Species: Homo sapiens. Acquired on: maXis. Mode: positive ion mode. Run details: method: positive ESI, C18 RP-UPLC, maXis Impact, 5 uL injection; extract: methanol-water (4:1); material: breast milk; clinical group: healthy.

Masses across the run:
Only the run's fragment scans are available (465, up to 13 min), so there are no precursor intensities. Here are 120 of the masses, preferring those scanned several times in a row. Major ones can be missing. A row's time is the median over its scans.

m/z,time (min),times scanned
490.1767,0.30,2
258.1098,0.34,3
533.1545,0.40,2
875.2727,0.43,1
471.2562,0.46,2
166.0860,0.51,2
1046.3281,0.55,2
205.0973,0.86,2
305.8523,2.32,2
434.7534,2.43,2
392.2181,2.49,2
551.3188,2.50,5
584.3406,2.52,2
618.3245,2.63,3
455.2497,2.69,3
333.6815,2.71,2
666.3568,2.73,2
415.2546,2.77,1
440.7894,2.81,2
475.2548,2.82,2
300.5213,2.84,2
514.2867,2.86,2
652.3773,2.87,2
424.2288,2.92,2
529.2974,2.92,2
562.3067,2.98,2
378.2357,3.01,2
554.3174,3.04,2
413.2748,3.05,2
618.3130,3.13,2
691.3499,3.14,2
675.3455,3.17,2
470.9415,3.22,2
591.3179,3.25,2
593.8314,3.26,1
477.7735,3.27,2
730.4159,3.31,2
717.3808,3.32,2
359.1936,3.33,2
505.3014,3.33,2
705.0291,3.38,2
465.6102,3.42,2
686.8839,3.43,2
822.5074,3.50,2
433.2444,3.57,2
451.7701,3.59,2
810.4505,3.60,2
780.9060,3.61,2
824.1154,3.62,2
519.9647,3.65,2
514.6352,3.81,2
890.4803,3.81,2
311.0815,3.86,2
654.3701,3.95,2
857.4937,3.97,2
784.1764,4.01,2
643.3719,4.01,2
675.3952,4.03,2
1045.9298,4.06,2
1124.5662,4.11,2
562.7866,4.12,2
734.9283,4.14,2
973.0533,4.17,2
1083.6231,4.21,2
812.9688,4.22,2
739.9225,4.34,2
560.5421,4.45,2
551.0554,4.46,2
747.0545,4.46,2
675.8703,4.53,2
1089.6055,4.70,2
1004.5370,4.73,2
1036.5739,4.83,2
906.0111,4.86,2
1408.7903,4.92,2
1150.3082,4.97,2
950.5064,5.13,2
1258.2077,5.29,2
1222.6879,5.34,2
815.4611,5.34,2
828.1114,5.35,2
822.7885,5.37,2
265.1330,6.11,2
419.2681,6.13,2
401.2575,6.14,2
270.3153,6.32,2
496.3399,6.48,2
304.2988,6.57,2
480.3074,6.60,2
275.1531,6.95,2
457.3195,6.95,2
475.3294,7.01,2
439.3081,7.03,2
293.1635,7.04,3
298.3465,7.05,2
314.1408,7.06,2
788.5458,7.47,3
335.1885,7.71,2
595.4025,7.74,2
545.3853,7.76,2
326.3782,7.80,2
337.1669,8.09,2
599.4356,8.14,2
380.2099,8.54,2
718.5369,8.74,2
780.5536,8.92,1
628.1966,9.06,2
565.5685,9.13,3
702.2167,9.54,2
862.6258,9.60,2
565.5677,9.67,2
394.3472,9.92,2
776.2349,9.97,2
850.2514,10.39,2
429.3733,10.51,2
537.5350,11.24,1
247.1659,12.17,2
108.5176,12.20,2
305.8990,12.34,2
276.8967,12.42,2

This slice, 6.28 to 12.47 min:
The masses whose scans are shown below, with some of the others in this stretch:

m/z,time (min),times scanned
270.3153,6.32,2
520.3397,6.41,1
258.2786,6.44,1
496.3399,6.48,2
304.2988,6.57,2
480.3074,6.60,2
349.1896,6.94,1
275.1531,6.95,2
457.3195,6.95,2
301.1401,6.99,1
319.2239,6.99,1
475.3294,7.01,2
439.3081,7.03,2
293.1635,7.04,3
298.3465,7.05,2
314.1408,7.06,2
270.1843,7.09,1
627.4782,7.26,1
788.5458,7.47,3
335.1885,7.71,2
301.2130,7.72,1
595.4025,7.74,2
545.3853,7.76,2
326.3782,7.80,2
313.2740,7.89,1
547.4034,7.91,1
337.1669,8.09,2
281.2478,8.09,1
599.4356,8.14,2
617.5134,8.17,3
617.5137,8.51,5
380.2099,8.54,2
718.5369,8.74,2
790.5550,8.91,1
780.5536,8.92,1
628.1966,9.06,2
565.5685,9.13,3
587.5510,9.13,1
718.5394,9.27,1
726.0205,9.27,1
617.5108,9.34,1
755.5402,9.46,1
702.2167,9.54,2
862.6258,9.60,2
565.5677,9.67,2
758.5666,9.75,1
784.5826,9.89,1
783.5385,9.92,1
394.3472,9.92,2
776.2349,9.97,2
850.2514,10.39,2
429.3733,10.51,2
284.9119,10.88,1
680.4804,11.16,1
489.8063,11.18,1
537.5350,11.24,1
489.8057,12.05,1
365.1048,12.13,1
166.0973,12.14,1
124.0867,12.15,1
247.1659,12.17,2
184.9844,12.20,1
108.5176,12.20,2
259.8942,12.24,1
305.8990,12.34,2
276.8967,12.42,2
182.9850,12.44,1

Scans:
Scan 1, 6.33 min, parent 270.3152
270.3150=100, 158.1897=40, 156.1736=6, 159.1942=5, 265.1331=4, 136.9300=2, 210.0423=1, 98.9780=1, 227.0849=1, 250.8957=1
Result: Ion formula probably C18H40N+. May be an in-source fragment. Confidence 0.79.
Peak assignments: 270.3150 C18H40N+ precursor; 158.1897 C10H24N+; 156.1736 C10H22N+

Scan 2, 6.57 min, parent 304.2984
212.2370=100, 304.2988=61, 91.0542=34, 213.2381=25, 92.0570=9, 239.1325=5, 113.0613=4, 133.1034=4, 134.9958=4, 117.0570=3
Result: Likely Benzododecinium, CCCCCCCCCCCC[N+](C)(C)Cc1ccccc1 or a close isomer (C21H38N, [M]+). Confidence 0.79. Class: Benzene and substituted derivatives. This scan alone may not settle the call.
Peak assignments: 304.2988 C21H38N+ precursor; 212.2370 C14H30N+ (loss of C7H8); 91.0542 C7H7+

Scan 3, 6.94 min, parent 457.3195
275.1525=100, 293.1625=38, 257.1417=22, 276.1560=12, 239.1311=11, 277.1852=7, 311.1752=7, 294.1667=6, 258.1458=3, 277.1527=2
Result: Ranked ion formulas (unconfirmed): C24H46N2O4P+, score 0.48.

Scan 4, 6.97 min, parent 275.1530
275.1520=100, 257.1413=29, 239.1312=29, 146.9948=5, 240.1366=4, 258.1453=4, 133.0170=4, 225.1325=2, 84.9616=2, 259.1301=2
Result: Mass differences fit H2O to 257.1413, 2 H2O to 239.1312.

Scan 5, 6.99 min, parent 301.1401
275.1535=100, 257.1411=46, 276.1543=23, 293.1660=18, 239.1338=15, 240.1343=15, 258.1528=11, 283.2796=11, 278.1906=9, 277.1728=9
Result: The ion is C16H22NaO4+. This ion alone may not settle the call. Some main peaks are unassigned, so the spectrum may be mixed.

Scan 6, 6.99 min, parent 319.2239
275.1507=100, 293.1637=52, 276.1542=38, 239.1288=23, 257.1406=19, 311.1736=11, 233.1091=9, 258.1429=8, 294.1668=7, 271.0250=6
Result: The ion is C18H32NaO3+. This ion alone may not settle the call. Some main peaks are unassigned, so the spectrum may be mixed.

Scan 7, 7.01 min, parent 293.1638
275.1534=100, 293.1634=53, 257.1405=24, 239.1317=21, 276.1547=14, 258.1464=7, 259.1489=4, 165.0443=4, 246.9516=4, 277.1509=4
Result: Mass differences fit H2O to 275.1534. Ranked ion formulas (unconfirmed): C19H21N2O+, score 0.90. The first would be C19H20N2O as [M+H]+.

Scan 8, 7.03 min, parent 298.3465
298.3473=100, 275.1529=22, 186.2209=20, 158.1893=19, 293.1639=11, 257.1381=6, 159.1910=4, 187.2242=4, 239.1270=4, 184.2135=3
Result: Ion formula probably C20H44N+. This scan alone may not settle the call.

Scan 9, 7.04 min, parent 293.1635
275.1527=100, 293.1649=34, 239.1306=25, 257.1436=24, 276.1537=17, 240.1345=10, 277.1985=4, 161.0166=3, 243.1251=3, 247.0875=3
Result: Mass differences fit H2O to 275.1527. Ranked ion formulas (unconfirmed): C19H21N2O+, score 0.87. The first would be C19H20N2O as [M+H]+.

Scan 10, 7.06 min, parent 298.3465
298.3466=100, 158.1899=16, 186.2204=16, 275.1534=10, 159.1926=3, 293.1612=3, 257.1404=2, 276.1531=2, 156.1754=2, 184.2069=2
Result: Ion formula probably C20H44N+. This scan alone may not settle the call.

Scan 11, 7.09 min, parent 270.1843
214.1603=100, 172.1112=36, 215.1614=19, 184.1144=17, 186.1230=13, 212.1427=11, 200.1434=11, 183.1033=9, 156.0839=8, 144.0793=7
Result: The ion is C18H24NO+. This scan alone may not settle the call.

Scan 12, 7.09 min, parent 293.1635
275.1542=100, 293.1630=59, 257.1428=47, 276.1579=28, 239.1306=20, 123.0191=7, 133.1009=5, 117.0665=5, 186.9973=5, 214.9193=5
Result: Mass differences fit 2 H2O to 257.1428, 3 H2O to 239.1306. Fragments with one fitting formula: 133.1009 C10H13+.

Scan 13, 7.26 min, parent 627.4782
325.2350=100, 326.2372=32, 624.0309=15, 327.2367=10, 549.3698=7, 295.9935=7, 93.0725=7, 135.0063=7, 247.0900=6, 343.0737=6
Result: Ion formula probably C34H68NaO8+. This scan alone may not settle the call. Confidence 0.74.
Peak assignments: 325.2350 C17H34NaO4+

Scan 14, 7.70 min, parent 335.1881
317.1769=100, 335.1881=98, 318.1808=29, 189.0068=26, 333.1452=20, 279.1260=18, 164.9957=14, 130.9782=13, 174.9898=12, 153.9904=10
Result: Mass differences fit H2O to 317.1769, C4H8 to 279.1260.

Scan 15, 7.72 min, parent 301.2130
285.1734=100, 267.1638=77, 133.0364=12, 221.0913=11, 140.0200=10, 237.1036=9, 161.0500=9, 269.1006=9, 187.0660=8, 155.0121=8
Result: Ion formula probably C18H30NaO2+. This scan alone may not settle the call. Some main peaks are unassigned, so the spectrum may be mixed.

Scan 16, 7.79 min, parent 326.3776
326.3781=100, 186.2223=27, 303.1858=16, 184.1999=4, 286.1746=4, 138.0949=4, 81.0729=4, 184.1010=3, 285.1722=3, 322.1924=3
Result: Tentatively Didecyl-dimethylammonium, CCCCCCCCCC[N+](C)(C)CCCCCCCCCC or a related isomer (C22H48N, [M]+).

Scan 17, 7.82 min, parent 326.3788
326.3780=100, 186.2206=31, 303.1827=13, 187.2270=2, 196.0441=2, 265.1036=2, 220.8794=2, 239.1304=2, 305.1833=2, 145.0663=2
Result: Tentatively Didecyl-dimethylammonium, CCCCCCCCCC[N+](C)(C)CCCCCCCCCC or a related isomer (C22H48N, [M]+). Confidence 0.58.
Candidates for C22H48N [M]+, with the chance of each: Didecyl-dimethylammonium, CCCCCCCCCC[N+](C)(C)CCCCCCCCCC (34%); none of these (66%)
Peak assignments: 326.3780 C22H48N+ precursor; 186.2206 C12H28N+

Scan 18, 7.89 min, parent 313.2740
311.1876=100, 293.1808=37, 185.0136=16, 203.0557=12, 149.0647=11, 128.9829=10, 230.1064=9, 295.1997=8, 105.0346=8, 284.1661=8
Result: Ion formula probably C19H37O3+. This scan alone may not settle the call. Some main peaks are unassigned, so the spectrum may be mixed.

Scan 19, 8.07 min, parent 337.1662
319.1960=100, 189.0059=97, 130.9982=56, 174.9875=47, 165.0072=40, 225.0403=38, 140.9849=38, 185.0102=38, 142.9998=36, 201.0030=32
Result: Reads as metal adduct ion. This scan alone may not settle the call. Confidence 0.69.

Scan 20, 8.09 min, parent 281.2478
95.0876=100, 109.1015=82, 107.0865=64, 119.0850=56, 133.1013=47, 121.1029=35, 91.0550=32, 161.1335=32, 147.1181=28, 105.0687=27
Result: The ion is C18H33O2+. This scan alone may not settle the call.

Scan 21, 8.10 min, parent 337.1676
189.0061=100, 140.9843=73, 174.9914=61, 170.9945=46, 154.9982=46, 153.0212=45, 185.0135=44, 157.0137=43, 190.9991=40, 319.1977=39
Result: Reads as metal adduct ion. Confidence 0.71.

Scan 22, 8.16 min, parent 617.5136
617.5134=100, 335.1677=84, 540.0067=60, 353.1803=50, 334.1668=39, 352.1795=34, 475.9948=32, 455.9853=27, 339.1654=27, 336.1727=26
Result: Ion formula probably C39H69O5+. Some main peaks are unassigned, so the spectrum may be mixed.

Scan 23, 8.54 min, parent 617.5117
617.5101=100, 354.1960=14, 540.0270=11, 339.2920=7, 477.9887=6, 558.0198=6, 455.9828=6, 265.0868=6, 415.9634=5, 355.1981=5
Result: The ion is C37H70NaO5+. This scan alone may not settle the call.

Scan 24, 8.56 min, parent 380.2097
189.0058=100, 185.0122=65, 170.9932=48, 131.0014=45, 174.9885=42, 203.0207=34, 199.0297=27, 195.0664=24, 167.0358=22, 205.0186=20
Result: Reads as metal adduct ion. Confidence 0.60.

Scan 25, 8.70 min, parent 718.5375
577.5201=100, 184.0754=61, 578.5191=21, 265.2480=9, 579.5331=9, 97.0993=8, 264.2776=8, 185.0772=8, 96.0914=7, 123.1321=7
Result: The ion is C39H77NO8P+. This scan alone may not settle the call. Confidence 0.98.
Peak assignments: 579.5331 C37H71O4+; 577.5201 C37H69O4+; 184.0754 C12H10NO+

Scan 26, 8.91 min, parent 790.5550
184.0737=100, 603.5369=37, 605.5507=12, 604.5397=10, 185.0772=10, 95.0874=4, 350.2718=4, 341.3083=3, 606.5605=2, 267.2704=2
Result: Tentatively the lipid PS 36:2 (C42H78NO10P, [M+H]+). The selected precursor is its M+2 isotope peak. Confidence 0.51.

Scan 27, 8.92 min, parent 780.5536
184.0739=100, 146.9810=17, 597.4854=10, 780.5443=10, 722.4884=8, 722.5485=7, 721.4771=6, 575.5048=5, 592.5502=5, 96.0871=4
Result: Ion formula probably C42H80NNaO8P+. Confidence 0.62. Class: Glycerophospholipids.
Peak assignments: 780.5443 C42H80NNaO8P+ precursor; 721.4771 C39H71NaO8P+ (loss of C3H9N); 575.5048 C37H67O4+; 146.9810 C2H5NaO4P+

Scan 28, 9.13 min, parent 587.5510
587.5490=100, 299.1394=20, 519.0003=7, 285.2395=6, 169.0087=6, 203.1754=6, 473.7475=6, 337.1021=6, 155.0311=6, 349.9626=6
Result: Ion formula probably C36H72N2NaO2+. This ion alone may not settle the call.

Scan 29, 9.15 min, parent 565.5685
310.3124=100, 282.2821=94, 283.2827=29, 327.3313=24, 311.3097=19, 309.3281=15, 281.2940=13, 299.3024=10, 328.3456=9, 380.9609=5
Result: The ion is C36H73N2O2+. This scan alone may not settle the call. Some main peaks are unassigned, so the spectrum may be mixed.

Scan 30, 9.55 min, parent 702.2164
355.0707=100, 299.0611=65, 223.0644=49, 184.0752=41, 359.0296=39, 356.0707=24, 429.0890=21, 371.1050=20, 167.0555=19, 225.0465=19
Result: Reads as siloxane background ion. Confidence 0.95.

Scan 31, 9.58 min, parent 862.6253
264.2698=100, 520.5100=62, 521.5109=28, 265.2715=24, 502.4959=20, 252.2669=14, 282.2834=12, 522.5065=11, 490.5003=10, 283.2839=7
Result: The ion is C46H88NO13+. This scan alone may not settle the call.

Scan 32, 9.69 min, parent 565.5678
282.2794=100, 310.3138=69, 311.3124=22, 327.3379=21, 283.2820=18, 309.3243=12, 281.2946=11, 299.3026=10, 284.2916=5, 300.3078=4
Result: Likely N-[2-(hexadecanoylamino)ethyl]octadecanamide, CCCCCCCCCCCCCCCCCC(=O)NCCNC(=O)CCCCCCCCCCCCCCC or a close isomer (C36H72N2O2, [M+H]+). This scan alone may not settle the call. Confidence 0.72.
Peak assignments: 327.3379 C20H43N2O+; 282.2794 C18H36NO+; 281.2946 C18H37N2+

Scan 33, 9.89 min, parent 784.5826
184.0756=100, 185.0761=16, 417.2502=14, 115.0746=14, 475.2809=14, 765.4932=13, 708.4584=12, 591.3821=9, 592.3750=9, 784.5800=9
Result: Likely the lipid PC 36:3 (C44H82NO8P, [M+H]+). Confidence 0.76.
Peak assignments: 784.5800 C44H83NO8P+ precursor; 475.2809 C24H44O7P+; 184.0756 C12H10NO+; 115.0746 C6H11O2+

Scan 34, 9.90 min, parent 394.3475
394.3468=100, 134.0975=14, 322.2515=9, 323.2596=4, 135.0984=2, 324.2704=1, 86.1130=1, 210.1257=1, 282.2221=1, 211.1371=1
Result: The ion is C28H44N+. This scan alone may not settle the call.

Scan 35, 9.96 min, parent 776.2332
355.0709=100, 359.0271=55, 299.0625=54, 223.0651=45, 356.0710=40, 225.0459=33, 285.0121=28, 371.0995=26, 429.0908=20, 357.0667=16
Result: Reads as siloxane background ion. Confidence 0.95.

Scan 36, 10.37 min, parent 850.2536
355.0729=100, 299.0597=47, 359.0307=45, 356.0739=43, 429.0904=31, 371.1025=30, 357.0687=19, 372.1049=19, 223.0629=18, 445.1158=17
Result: Reads as siloxane background ion. Confidence 0.95.

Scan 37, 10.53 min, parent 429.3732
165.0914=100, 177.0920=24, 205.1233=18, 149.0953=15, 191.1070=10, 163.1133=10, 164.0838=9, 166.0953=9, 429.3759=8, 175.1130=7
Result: The ion is C29H49O2+. This scan alone may not settle the call. Confidence 0.97.
Peak assignments: 429.3759 C29H49O2+ precursor; 191.1070 C12H15O2+; 165.0914 C10H13O2+; 149.0953 C10H13O+

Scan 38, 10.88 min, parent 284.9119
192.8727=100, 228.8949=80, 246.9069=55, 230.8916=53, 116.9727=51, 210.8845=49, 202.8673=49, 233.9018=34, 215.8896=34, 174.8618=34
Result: Reads as inorganic or metal-containing ion. Confidence 0.80.

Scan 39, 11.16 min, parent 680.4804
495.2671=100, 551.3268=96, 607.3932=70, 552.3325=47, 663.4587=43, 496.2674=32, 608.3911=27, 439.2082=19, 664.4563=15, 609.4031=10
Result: [M+NH4]+ of C42H63O4P, probably Tris(2,4-di-tert-butylphenyl)phosphate, CC(C)(C)c1ccc(OP(=O)(Oc2ccc(C(C)(C)C)cc2C(C)(C)C)Oc2ccc(C(C)(C)C)cc2C(C)(C)C)c(C(C)(C)C)c1. Confidence 0.79.
Candidates for C42H63O4P [M+NH4]+, with the chance of each: Tris(2,4-di-tert-butylphenyl)phosphate, CC(C)(C)c1ccc(OP(=O)(Oc2ccc(C(C)(C)C)cc2C(C)(C)C)Oc2ccc(C(C)(C)C)cc2C(C)(C)C)c(C(C)(C)C)c1 (79%); none of these (21%)
Peak assignments: 609.4031 C38H58O4P+ (loss of C4H9N); 607.3932 C38H56O4P+ (loss of C4H11N); 551.3268 C34H48O4P+; 495.2671 C30H40O4P+

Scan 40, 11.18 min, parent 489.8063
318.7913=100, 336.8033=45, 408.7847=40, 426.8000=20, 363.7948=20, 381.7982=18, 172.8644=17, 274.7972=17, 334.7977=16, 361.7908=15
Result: Reads as inorganic or metal-containing ion. Confidence 0.65.

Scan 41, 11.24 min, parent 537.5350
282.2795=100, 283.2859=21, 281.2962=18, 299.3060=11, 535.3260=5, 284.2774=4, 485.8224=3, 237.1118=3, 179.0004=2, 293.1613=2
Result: Tentatively N-[2-(hexadecanoylamino)ethyl]hexadecanamide, CCCCCCCCCCCCCCCC(=O)NCCNC(=O)CCCCCCCCCCCCCCC or a related isomer (C34H68N2O2, [M+H]+). Confidence 0.67.
Peak assignments: 299.3060 C18H39N2O+; 282.2795 C18H36NO+; 281.2962 C18H37N2+

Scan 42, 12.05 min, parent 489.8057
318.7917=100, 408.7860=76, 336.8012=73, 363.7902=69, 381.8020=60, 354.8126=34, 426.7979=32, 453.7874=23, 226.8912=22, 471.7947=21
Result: Reads as inorganic or metal-containing ion. Confidence 0.80.

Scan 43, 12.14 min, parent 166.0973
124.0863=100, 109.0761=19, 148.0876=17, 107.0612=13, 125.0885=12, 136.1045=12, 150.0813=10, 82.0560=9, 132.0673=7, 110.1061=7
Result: Likely formula C8H11N3O ([M+H]+, ion C8H12N3O+). Confidence 0.93.
Peak assignments: 148.0876 C8H10N3+ (loss of H2O); 124.0863 C6H10N3+ (loss of C2H2O); 109.0761 C6H9N2+ (loss of C2H3NO); 107.0612 C6H7N2+ (loss of C2H5NO)

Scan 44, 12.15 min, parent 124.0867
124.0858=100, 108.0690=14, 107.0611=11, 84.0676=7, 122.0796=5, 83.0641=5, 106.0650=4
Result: The ion is C6H10N3+. This scan alone may not settle the call. Confidence 0.97.
Peak assignments: 108.0690 C6H8N2+•; 107.0611 C6H7N2+ (loss of NH3)

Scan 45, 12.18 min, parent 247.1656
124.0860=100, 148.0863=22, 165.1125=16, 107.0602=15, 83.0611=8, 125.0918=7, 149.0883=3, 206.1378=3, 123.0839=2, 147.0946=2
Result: Ion formula probably C12H19N6+. Confidence 0.74.
Peak assignments: 165.1125 C8H13N4+ (loss of C4H6N2); 148.0863 C8H10N3+ (loss of C4H9N3); 124.0860 C6H10N3+; 107.0602 C6H7N2+; 83.0611 C4H7N2+

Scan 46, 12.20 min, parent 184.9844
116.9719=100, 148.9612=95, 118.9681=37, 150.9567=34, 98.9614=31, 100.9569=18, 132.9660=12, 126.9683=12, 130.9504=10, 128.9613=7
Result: Reads as inorganic or metal-containing ion. Confidence 0.80.

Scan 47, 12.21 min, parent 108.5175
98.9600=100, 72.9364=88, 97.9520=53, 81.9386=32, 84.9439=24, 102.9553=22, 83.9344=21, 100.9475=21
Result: Reads as inorganic or metal-containing ion. Confidence 0.80.

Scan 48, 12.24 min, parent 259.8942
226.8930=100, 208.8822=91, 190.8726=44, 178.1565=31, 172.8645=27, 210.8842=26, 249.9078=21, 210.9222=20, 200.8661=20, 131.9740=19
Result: Reads as inorganic or metal-containing ion. Confidence 0.80.

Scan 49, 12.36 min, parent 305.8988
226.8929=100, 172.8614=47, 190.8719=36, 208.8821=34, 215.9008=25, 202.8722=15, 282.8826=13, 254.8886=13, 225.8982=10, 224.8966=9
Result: Reads as inorganic or metal-containing ion. Confidence 0.80.

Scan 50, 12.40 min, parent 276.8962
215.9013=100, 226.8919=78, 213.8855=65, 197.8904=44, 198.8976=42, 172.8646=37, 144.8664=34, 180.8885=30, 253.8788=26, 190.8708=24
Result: Reads as inorganic or metal-containing ion. Confidence 0.80.

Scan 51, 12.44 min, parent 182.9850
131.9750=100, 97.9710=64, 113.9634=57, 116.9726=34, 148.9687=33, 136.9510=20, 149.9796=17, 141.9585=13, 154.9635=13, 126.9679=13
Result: Reads as inorganic or metal-containing ion. Confidence 0.80.

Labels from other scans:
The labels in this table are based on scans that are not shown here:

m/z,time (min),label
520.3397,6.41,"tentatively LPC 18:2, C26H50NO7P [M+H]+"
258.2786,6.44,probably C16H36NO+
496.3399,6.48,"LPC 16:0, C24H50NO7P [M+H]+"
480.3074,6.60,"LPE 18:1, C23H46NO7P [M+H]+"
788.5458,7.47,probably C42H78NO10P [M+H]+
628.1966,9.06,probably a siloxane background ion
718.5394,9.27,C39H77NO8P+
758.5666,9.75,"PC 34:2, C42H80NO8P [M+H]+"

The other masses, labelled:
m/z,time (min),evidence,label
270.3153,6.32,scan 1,tentatively C18H40N+
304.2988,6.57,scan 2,"likely Benzododecinium or an isomer, C21H38N [M]+, usually a lab contaminant"
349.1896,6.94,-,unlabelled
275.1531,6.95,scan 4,unlabelled
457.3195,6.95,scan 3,unlabelled
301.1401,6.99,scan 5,probably C16H22NaO4+ (the spectrum may be mixed)
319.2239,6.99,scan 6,probably C18H32NaO3+ (the spectrum may be mixed)
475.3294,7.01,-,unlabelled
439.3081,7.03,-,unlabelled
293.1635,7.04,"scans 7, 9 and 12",unlabelled
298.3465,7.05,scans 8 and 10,tentatively C20H44N+
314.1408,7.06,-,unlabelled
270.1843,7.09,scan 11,probably C18H24NO+
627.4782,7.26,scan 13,tentatively C34H68NaO8+
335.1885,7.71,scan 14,unlabelled
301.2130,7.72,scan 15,tentatively C18H30NaO2+ (the spectrum may be mixed)
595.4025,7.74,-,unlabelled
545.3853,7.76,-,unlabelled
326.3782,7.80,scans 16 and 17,"tentatively Didecyl-dimethylammonium or an isomer, C22H48N [M]+, usually a lab contaminant"
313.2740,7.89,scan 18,tentatively C19H37O3+ (the spectrum may be mixed)
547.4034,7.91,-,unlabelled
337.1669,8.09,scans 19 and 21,probably a metal adduct ion
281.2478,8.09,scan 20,probably C18H33O2+
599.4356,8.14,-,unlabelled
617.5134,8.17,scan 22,tentatively C39H69O5+ (the spectrum may be mixed)
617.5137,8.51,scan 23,probably C37H70NaO5+
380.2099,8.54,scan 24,probably a metal adduct ion
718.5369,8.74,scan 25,probably C39H77NO8P+
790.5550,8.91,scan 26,perhaps an isotope peak of C42H79NO10P+
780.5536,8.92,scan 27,tentatively C42H80NNaO8P+
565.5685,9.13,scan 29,probably C36H73N2O2+ (the spectrum may be mixed)
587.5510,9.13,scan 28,tentatively C36H72N2NaO2+
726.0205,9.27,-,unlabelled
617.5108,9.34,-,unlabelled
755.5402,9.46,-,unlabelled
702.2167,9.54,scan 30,probably a siloxane background ion
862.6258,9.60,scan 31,probably C46H88NO13+
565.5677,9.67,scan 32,"likely N-[2-(hexadecanoylamino)ethyl]octadecanamide or an isomer, C36H72N2O2 [M+H]+, usually a lab contaminant"
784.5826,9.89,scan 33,"likely PC 36:3, C44H82NO8P [M+H]+"
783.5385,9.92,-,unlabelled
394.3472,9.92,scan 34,probably C28H44N+
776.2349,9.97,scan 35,probably a siloxane background ion
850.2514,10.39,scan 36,probably a siloxane background ion
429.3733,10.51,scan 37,probably C29H49O2+
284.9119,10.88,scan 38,probably an inorganic or metal-containing ion
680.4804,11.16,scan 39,"likely Tris(2,4-di-tert-butylphenyl)phosphate, C42H63O4P [M+NH4]+, usually a lab contaminant"
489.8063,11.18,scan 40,probably an inorganic or metal-containing ion
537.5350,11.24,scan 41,"tentatively N-[2-(hexadecanoylamino)ethyl]hexadecanamide or an isomer, C34H68N2O2 [M+H]+, usually a lab contaminant"
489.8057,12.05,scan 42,probably an inorganic or metal-containing ion
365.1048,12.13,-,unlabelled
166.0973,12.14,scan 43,probably C8H11N3O [M+H]+
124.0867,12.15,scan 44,probably C6H10N3+
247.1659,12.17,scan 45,tentatively C12H19N6+
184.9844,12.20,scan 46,probably an inorganic or metal-containing ion
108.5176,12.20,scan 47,probably an inorganic or metal-containing ion
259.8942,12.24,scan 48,probably an inorganic or metal-containing ion
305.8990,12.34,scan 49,probably an inorganic or metal-containing ion
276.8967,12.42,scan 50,probably an inorganic or metal-containing ion
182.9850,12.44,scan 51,probably an inorganic or metal-containing ion